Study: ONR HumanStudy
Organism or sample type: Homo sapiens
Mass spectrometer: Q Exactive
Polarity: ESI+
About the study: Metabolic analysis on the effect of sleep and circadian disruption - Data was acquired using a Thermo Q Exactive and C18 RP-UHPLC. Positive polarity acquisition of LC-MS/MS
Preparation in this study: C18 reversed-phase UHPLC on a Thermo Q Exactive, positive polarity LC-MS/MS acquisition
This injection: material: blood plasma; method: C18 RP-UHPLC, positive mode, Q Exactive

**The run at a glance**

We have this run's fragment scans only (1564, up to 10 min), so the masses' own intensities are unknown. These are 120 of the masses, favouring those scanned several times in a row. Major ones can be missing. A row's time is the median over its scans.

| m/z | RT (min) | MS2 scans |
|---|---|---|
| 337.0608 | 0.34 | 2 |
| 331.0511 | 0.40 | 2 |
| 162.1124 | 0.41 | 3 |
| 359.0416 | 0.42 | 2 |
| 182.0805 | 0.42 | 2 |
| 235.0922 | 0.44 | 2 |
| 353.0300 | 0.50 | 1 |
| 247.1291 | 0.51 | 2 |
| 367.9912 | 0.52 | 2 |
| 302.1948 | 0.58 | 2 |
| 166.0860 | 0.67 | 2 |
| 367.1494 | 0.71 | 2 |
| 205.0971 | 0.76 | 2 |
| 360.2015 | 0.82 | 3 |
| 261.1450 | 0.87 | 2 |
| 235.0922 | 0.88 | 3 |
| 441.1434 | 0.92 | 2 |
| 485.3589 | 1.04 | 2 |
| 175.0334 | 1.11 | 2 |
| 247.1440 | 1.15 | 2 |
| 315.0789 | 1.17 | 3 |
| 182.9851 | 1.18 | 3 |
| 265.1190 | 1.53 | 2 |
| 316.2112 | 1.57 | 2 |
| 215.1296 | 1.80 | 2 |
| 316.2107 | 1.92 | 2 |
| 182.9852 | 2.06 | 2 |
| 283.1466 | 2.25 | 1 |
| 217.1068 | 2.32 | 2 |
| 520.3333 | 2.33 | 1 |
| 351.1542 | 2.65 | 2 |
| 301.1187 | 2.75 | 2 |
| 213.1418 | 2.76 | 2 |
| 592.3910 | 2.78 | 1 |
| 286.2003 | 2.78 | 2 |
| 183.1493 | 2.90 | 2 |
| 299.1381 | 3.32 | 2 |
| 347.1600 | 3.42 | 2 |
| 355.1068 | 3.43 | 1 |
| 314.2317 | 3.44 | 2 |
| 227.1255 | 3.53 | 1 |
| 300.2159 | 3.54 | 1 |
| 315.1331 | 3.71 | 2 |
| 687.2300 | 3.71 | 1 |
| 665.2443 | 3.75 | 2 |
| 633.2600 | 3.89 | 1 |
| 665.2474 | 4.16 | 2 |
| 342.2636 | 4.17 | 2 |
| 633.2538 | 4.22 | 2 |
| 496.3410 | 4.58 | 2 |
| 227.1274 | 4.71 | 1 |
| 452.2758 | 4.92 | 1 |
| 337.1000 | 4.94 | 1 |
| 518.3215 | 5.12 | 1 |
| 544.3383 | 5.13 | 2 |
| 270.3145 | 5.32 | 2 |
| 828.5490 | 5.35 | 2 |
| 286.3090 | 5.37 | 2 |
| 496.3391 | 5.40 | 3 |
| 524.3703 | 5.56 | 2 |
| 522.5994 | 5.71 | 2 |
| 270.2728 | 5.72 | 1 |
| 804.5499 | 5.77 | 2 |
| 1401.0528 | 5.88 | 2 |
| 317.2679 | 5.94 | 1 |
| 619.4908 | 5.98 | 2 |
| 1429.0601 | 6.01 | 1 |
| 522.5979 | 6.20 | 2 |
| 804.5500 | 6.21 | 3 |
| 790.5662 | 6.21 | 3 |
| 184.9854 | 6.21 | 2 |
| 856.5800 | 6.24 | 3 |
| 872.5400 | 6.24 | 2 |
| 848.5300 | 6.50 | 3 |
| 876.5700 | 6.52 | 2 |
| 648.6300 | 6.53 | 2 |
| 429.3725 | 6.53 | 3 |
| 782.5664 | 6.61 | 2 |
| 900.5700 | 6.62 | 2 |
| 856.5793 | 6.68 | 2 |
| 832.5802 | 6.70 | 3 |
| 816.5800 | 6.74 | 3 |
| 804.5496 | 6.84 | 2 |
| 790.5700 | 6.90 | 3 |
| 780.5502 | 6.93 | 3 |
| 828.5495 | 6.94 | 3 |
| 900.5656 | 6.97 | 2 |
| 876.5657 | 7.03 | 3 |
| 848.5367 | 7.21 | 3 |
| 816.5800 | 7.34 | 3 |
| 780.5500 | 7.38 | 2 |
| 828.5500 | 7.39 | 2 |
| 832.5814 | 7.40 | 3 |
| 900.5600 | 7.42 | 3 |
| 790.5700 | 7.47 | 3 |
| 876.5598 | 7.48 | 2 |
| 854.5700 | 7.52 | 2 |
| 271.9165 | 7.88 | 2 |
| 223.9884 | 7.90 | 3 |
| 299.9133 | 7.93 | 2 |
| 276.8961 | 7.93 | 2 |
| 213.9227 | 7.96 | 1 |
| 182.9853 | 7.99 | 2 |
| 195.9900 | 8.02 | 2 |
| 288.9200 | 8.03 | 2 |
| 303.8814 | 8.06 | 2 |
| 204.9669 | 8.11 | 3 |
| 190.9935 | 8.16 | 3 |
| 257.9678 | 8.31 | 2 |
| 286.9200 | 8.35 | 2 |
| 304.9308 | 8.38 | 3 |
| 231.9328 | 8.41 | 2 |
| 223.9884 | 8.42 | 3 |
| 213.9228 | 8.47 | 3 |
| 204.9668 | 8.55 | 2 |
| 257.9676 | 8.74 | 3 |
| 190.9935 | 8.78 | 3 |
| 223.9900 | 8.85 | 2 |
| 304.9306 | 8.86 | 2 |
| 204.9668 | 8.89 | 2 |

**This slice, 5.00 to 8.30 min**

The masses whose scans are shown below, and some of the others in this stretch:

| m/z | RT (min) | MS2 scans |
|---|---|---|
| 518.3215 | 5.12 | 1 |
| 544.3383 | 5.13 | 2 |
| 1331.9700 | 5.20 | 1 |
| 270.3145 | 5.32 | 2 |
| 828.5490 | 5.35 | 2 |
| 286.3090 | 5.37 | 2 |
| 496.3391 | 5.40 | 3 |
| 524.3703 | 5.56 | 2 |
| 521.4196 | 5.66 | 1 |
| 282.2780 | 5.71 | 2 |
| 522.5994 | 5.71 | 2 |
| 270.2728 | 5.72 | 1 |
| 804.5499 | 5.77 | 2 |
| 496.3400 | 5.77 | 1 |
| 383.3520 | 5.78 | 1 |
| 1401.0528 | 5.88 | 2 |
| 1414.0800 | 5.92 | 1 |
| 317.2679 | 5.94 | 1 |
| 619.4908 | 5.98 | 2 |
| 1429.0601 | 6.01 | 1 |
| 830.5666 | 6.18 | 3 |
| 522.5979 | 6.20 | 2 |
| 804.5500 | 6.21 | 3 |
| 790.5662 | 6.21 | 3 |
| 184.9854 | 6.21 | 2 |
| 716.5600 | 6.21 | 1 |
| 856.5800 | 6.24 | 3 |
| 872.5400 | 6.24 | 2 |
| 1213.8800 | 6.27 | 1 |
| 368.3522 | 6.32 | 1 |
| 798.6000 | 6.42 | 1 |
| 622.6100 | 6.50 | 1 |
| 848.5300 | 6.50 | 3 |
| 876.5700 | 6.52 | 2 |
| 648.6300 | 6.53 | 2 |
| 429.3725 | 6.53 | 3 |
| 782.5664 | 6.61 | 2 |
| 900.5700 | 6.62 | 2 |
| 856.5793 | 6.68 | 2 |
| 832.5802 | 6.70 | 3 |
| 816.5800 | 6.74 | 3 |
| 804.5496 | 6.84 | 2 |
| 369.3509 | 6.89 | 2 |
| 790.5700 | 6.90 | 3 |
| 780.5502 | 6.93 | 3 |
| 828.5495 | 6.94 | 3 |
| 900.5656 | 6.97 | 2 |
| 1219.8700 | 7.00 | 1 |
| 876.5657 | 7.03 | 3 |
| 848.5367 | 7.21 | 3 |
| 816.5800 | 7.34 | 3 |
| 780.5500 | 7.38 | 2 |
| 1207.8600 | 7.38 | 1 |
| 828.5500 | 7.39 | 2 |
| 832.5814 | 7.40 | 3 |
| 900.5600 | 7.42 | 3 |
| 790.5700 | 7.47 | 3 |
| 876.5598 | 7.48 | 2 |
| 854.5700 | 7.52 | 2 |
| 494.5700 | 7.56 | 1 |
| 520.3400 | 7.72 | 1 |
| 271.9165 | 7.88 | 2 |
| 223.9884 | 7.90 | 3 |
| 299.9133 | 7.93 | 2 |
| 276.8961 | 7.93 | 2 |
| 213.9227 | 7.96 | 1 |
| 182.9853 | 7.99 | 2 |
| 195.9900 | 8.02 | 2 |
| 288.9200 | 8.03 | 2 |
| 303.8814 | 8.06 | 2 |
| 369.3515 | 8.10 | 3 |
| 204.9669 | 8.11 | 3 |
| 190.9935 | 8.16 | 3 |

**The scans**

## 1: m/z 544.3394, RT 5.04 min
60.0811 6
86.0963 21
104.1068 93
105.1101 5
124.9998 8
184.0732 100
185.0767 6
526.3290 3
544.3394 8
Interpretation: LPC 20:4, C28H50NO7P, [M+H]+; lysophosphatidylcholine by its class-specific fragments.
Assigned peaks: 60.0811: C3H10N+; 86.0963: C5H12N+; 104.1068: C5H14NO+; 124.9998: C2H6O4P+; 184.0732: C5H15NO4P+; 544.3394: C28H51NO7P+ precursor

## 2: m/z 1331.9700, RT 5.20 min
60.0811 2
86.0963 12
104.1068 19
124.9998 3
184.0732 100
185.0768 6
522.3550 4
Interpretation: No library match. Formula: undetermined. Small ions: 104.1068 C5H14NO+, 86.0963 C5H12N+. Commonly read as 104.1068 (choline), though other structures fit.

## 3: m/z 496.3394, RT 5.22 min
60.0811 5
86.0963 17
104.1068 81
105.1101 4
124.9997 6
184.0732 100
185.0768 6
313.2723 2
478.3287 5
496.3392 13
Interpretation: [M+H]+ of LPC 16:0, C24H50NO7P (rule-based lipid annotation). The spectrum gives chain length, not branching or attachment site.
Assigned peaks: 60.0811: C3H10N+; 86.0963: C5H12N+; 104.1068: C5H14NO+; 124.9997: C2H6O4P+; 184.0732: C5H15NO4P+; 478.3287: C24H49NO6P+ (H2O lost); 496.3392: C24H51NO7P+ precursor

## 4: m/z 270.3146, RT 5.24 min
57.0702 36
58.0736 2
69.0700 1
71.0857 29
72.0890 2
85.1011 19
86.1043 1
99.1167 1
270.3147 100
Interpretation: The ion is C18H40N+. Confidence 1.00. Likely class: Organonitrogen compounds.
Assigned peaks: 57.0702: C4H9+; 71.0857: C5H11+; 85.1011: C6H13+; 270.3147: C18H40N+ precursor

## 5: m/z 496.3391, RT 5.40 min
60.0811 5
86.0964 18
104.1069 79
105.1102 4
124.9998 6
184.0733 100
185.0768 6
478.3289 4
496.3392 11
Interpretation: Fragments are those of a lysophosphatidylcholine. Mass fits LPC 16:0, C24H50NO7P, as [M+H]+. Branching and the place of the chain on the backbone are not determined.
Assigned peaks: 60.0811: C3H10N+; 86.0964: C5H12N+; 104.1069: C5H14NO+; 124.9998: C2H6O4P+; 184.0733: C5H15NO4P+; 478.3289: C24H49NO6P+ (H2O lost); 496.3392: C24H51NO7P+ precursor

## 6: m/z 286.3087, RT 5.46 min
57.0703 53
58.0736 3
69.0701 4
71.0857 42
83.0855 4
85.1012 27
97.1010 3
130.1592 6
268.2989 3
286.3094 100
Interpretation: C18H40NO+; most likely C18H39NO as [M+H]+. No structure assigned. Confidence 0.96.
Assigned peaks: 57.0703: C4H9+; 69.0701: C5H9+; 71.0857: C5H11+; 83.0855: C6H11+; 85.1012: C6H13+; 97.1010: C7H13+; 130.1592: C8H20N+; 268.2989: C18H38N+ (H2O lost); 286.3094: C18H40NO+ precursor

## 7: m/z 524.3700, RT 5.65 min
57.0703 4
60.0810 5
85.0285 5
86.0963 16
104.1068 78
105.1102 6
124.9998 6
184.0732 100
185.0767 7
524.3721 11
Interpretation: Fragments are those of a lysophosphatidylcholine. Mass fits LPC 18:0, C26H54NO7P, as [M+H]+.
Assigned peaks: 57.0703: C4H9+; 60.0810: C3H10N+; 85.0285: C4H5O2+; 86.0963: C5H12N+; 104.1068: C5H14NO+; 124.9998: C2H6O4P+; 184.0732: C5H15NO4P+; 524.3721: C26H55NO7P+ precursor

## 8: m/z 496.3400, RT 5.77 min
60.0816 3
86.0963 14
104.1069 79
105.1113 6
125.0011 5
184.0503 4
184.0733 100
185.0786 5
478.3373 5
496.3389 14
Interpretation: LPC 16:0, C24H50NO7P, [M+H]+; lysophosphatidylcholine by its class-specific fragments. The spectrum gives chain length, not branching or attachment site.
Assigned peaks: 86.0963: C5H12N+; 104.1069: C5H14NO+; 184.0733: C5H15NO4P+; 496.3389: C24H51NO7P+ precursor

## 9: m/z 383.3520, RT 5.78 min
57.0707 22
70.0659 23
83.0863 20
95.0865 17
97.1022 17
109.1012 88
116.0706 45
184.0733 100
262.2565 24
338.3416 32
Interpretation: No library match. Formula: undetermined. Small ions: 116.0706 C5H10NO2+, 109.1012 C8H13+, 95.0865 C7H11+, 83.0863 C6H11+, 70.0659 C4H8N+, 57.0707 C4H9+. Commonly read as 70.0659 (proline immonium), though other structures fit.

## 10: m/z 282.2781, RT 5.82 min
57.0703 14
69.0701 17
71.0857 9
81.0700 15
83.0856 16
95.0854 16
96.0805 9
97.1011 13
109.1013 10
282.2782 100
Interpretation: The ion is C18H36NO+. Confidence 1.00.
Assigned peaks: 57.0703: C4H9+; 69.0701: C5H9+; 71.0857: C5H11+; 81.0700: C6H9+; 83.0856: C6H11+; 95.0854: C7H11+; 96.0805: C6H10N+; 97.1011: C7H13+; 109.1013: C8H13+; 282.2782: C18H36NO+ precursor

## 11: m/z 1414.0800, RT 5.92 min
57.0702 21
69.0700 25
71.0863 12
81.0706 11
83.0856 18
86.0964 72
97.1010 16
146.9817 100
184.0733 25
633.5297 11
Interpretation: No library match. Formula: undetermined. Small ions: 97.1010 C7H13+, 86.0964 C5H12N+, 83.0856 C6H11+, 81.0706 C6H9+, 71.0863 C5H11+, 69.0700 C5H9+, 57.0702 C4H9+.

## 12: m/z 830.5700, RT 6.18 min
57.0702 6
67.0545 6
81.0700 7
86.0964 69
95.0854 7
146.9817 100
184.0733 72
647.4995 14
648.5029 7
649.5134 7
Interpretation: C46H82NNaO8P+; most likely C46H82NO8P as [M+Na]+. No structure assigned. Confidence 0.92. Likely class: Glycerophospholipids.
Assigned peaks: 57.0702: C4H9+; 67.0545: C5H7+; 81.0700: C6H9+; 86.0964: C5H12N+; 95.0854: C7H11+; 146.9817: C2H5NaO4P+

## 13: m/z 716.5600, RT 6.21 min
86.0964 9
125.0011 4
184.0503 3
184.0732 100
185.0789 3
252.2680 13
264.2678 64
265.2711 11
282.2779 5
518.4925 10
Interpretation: Level 3: PC O-32:2 | C40H78NO7P | [M+H]+. Sum composition; the individual chains are not resolved.
Assigned peaks: 86.0964: C5H12N+; 184.0732: C5H15NO4P+; 252.2680: C17H34N+; 264.2678: C18H34N+; 282.2779: C18H36NO+; 518.4925: C34H64NO2+

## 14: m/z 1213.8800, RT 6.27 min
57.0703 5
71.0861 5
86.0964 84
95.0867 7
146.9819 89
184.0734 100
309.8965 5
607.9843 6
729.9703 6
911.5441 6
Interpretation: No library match. Formula: undetermined. Small ions: 86.0964 C5H12N+, 71.0861 C5H11+.

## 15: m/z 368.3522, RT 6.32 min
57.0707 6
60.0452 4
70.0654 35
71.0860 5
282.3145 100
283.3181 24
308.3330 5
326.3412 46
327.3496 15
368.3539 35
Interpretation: The ion is C23H46NO2+. Confidence 0.99.
Assigned peaks: 57.0707: C4H9+; 70.0654: C4H8N+; 71.0860: C5H11+; 282.3145: C19H40N+ (C4H6O2 lost); 326.3412: C21H44NO+ (C2H2O lost); 368.3539: C23H46NO2+ precursor

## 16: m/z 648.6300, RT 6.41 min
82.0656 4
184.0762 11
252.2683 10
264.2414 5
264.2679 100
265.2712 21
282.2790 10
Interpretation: The fragments point to ceramide: Cer 18:1;O2/24:1, C42H81NO3, [M+H]+.
Assigned peaks: 252.2683: C17H34N+; 264.2679: C18H34N+; 282.2790: C18H36NO+

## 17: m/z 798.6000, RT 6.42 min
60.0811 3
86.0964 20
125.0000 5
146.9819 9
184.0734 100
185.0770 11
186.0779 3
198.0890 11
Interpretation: Tentative composition C45H85NO8P+.
Assigned peaks: 86.0964: C5H12N+; 125.0000: C2H6O4P+; 184.0734: C5H15NO4P+; 198.0890: C6H17NO4P+

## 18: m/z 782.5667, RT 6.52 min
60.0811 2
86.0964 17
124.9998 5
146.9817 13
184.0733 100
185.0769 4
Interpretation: The ion is C42H82NNaO8P+. Confidence 0.95. Likely class: Glycerophospholipids.
Assigned peaks: 86.0964: C5H12N+; 146.9817: C2H5NaO4P+

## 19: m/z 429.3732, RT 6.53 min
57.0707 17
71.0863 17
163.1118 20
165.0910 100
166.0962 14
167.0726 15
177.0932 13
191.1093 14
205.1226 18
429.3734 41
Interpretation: The ion is C29H49O2+. Confidence 0.98. Likely class: Prenol lipids.
Possible structures for C29H48O2 [M+H]+ (probability): Cc1c(C)c2c(c(C)c1O)CCC(C)(C=CCC(C)CCCC(C)CCCC(C)C)O2 (26%); something else (74%)
Assigned peaks: 57.0707: C4H9+; 71.0863: C5H11+; 163.1118: C11H15O+; 165.0910: C10H13O2+; 205.1226: C13H17O2+; 429.3734: C29H49O2+ precursor

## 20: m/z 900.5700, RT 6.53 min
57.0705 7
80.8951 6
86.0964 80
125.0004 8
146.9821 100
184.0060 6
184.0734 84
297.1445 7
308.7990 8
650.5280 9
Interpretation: The ion is C49H84NNaO10P+. Another ion of the same compound would help confirm this. Confidence 0.90.
Assigned peaks: 57.0705: C4H9+; 86.0964: C5H12N+; 146.9821: C2H5NaO4P+

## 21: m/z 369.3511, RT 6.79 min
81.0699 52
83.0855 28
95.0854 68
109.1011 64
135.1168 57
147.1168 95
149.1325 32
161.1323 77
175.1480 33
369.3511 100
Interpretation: The ion is C27H45+. Confidence 1.00. Likely class: Steroids and steroid derivatives.
Assigned peaks: 81.0699: C6H9+; 83.0855: C6H11+; 95.0854: C7H11+; 109.1011: C8H13+; 135.1168: C10H15+; 147.1168: C11H15+; 149.1325: C11H17+; 161.1323: C12H17+; 175.1480: C13H19+; 369.3511: C27H45+ precursor

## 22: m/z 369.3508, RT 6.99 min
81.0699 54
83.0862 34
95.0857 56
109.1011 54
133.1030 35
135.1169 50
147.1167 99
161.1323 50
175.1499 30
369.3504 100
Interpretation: The ion is C27H45+. Confidence 1.00. Likely class: Steroids and steroid derivatives.
Assigned peaks: 81.0699: C6H9+; 83.0862: C6H11+; 95.0857: C7H11+; 109.1011: C8H13+; 135.1169: C10H15+; 147.1167: C11H15+; 161.1323: C12H17+; 369.3504: C27H45+ precursor

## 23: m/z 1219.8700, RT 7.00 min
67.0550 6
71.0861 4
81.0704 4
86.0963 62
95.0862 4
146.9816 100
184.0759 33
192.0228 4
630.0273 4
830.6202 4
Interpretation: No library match. Formula: undetermined. Small ions: 86.0963 C5H12N+, 67.0550 C5H7+.

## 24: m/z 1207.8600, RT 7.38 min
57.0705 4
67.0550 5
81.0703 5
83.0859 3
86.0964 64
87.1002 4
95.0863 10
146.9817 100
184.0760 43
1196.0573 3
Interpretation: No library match. Formula: undetermined. Small ions: 95.0863 C7H11+, 86.0964 C5H12N+, 81.0703 C6H9+, 67.0550 C5H7+.

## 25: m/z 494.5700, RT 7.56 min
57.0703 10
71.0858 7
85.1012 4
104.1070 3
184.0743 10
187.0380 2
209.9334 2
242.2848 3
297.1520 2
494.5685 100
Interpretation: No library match. Formula: undetermined. Small ions: 104.1070 C5H14NO+, 85.1012 C6H13+, 71.0858 C5H11+, 57.0703 C4H9+. Commonly read as 104.1070 (choline), though other structures fit.

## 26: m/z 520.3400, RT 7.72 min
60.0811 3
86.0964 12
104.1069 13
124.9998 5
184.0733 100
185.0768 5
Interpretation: lysophosphatidylcholine; LPC 18:2; C26H50NO7P; [M+H]+.
Assigned peaks: 86.0964: C5H12N+; 104.1069: C5H14NO+; 124.9998: C2H6O4P+; 184.0733: C5H15NO4P+

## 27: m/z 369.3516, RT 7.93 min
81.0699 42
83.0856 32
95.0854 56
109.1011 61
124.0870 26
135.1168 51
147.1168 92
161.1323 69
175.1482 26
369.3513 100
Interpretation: The ion is C27H45+. Confidence 1.00. Likely class: Steroids and steroid derivatives.
Assigned peaks: 81.0699: C6H9+; 83.0856: C6H11+; 95.0854: C7H11+; 109.1011: C8H13+; 135.1168: C10H15+; 147.1168: C11H15+; 161.1323: C12H17+; 175.1482: C13H19+; 369.3513: C27H45+ precursor

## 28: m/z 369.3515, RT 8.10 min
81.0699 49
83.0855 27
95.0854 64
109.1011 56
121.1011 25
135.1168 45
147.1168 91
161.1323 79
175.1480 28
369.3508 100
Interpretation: The ion is C27H45+. Confidence 1.00. Likely class: Steroids and steroid derivatives.
Assigned peaks: 81.0699: C6H9+; 83.0855: C6H11+; 95.0854: C7H11+; 109.1011: C8H13+; 121.1011: C9H13+; 135.1168: C10H15+; 147.1168: C11H15+; 161.1323: C12H17+; 175.1480: C13H19+; 369.3508: C27H45+ precursor

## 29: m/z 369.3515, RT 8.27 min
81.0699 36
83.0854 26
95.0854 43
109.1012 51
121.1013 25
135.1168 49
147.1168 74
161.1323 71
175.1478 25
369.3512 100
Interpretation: The ion is C27H45+. Confidence 1.00. Likely class: Steroids and steroid derivatives.
Assigned peaks: 81.0699: C6H9+; 83.0854: C6H11+; 95.0854: C7H11+; 109.1012: C8H13+; 121.1013: C9H13+; 135.1168: C10H15+; 147.1168: C11H15+; 161.1323: C12H17+; 175.1478: C13H19+; 369.3512: C27H45+ precursor

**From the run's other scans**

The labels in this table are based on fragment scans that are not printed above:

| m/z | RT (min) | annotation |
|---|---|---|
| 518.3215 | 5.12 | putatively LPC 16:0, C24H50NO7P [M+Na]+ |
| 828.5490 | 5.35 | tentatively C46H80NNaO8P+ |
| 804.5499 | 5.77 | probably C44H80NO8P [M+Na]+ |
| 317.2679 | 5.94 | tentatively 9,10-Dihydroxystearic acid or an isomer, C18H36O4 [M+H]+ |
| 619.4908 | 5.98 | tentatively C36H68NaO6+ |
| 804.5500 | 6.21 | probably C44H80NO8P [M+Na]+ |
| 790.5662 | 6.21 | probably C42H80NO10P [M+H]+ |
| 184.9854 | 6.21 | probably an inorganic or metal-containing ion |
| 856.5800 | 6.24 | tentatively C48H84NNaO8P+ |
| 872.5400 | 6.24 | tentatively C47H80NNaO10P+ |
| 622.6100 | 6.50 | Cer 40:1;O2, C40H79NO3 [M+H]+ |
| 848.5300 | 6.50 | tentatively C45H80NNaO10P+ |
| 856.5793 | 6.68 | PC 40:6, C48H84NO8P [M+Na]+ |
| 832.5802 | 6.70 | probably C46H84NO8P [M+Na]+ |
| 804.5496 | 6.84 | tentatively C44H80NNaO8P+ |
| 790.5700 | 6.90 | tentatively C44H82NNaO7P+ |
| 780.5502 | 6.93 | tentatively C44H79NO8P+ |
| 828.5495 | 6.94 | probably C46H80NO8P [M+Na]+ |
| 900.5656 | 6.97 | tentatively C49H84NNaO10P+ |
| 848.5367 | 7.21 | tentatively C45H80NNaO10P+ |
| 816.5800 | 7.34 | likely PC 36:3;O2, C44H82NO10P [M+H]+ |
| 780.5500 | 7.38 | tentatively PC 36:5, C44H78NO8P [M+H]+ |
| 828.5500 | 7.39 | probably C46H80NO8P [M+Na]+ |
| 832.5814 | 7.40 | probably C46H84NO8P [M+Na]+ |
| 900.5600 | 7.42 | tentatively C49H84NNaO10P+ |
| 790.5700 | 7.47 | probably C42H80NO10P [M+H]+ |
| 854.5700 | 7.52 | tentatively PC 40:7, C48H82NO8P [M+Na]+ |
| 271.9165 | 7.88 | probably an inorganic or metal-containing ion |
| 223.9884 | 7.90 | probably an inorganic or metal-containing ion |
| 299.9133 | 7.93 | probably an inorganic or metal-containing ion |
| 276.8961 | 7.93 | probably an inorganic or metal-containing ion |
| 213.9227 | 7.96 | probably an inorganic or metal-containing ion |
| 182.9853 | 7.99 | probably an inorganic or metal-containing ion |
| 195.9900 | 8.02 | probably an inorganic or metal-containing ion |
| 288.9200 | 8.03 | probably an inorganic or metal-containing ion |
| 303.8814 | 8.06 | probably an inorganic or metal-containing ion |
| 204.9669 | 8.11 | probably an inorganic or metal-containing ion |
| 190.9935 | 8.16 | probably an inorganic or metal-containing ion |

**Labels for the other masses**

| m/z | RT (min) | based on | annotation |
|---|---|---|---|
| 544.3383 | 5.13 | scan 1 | LPC 20:4, C28H50NO7P [M+H]+ |
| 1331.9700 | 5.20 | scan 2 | unassigned |
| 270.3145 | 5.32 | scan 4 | C18H40N+ |
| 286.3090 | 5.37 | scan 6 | probably C18H39NO [M+H]+ |
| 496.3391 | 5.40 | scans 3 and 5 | LPC 16:0, C24H50NO7P [M+H]+ |
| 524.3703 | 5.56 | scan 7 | LPC 18:0, C26H54NO7P [M+H]+ |
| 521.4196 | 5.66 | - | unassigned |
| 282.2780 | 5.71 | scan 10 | C18H36NO+ |
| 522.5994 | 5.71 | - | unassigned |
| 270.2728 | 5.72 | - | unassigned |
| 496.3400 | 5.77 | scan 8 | LPC 16:0, C24H50NO7P [M+H]+ |
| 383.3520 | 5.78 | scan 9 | unassigned |
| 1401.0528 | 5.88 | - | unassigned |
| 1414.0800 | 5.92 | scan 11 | unassigned |
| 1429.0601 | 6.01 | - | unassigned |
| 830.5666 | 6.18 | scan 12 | probably C46H82NO8P [M+Na]+ |
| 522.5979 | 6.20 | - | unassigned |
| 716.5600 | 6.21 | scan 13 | PC O-32:2, C40H78NO7P [M+H]+ |
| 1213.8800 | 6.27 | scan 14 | unassigned |
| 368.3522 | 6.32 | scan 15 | C23H46NO2+ |
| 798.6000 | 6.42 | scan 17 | tentatively C45H85NO8P+ |
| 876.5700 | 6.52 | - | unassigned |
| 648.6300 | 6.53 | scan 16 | Cer 18:1;O2/24:1, C42H81NO3 [M+H]+ |
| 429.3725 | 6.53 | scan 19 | C29H49O2+ |
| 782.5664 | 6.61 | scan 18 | C42H82NNaO8P+ |
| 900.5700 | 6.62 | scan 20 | probably C49H84NNaO10P+ |
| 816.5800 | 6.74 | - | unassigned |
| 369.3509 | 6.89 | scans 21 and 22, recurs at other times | C27H45+ (perhaps background, or a peak's tail) |
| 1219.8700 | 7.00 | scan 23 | unassigned |
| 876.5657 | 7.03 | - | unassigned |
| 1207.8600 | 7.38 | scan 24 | unassigned |
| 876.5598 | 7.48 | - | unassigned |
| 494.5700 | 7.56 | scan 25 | unassigned |
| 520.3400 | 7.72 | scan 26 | LPC 18:2, C26H50NO7P [M+H]+ |
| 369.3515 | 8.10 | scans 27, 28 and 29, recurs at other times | C27H45+ (perhaps background, or a peak's tail) |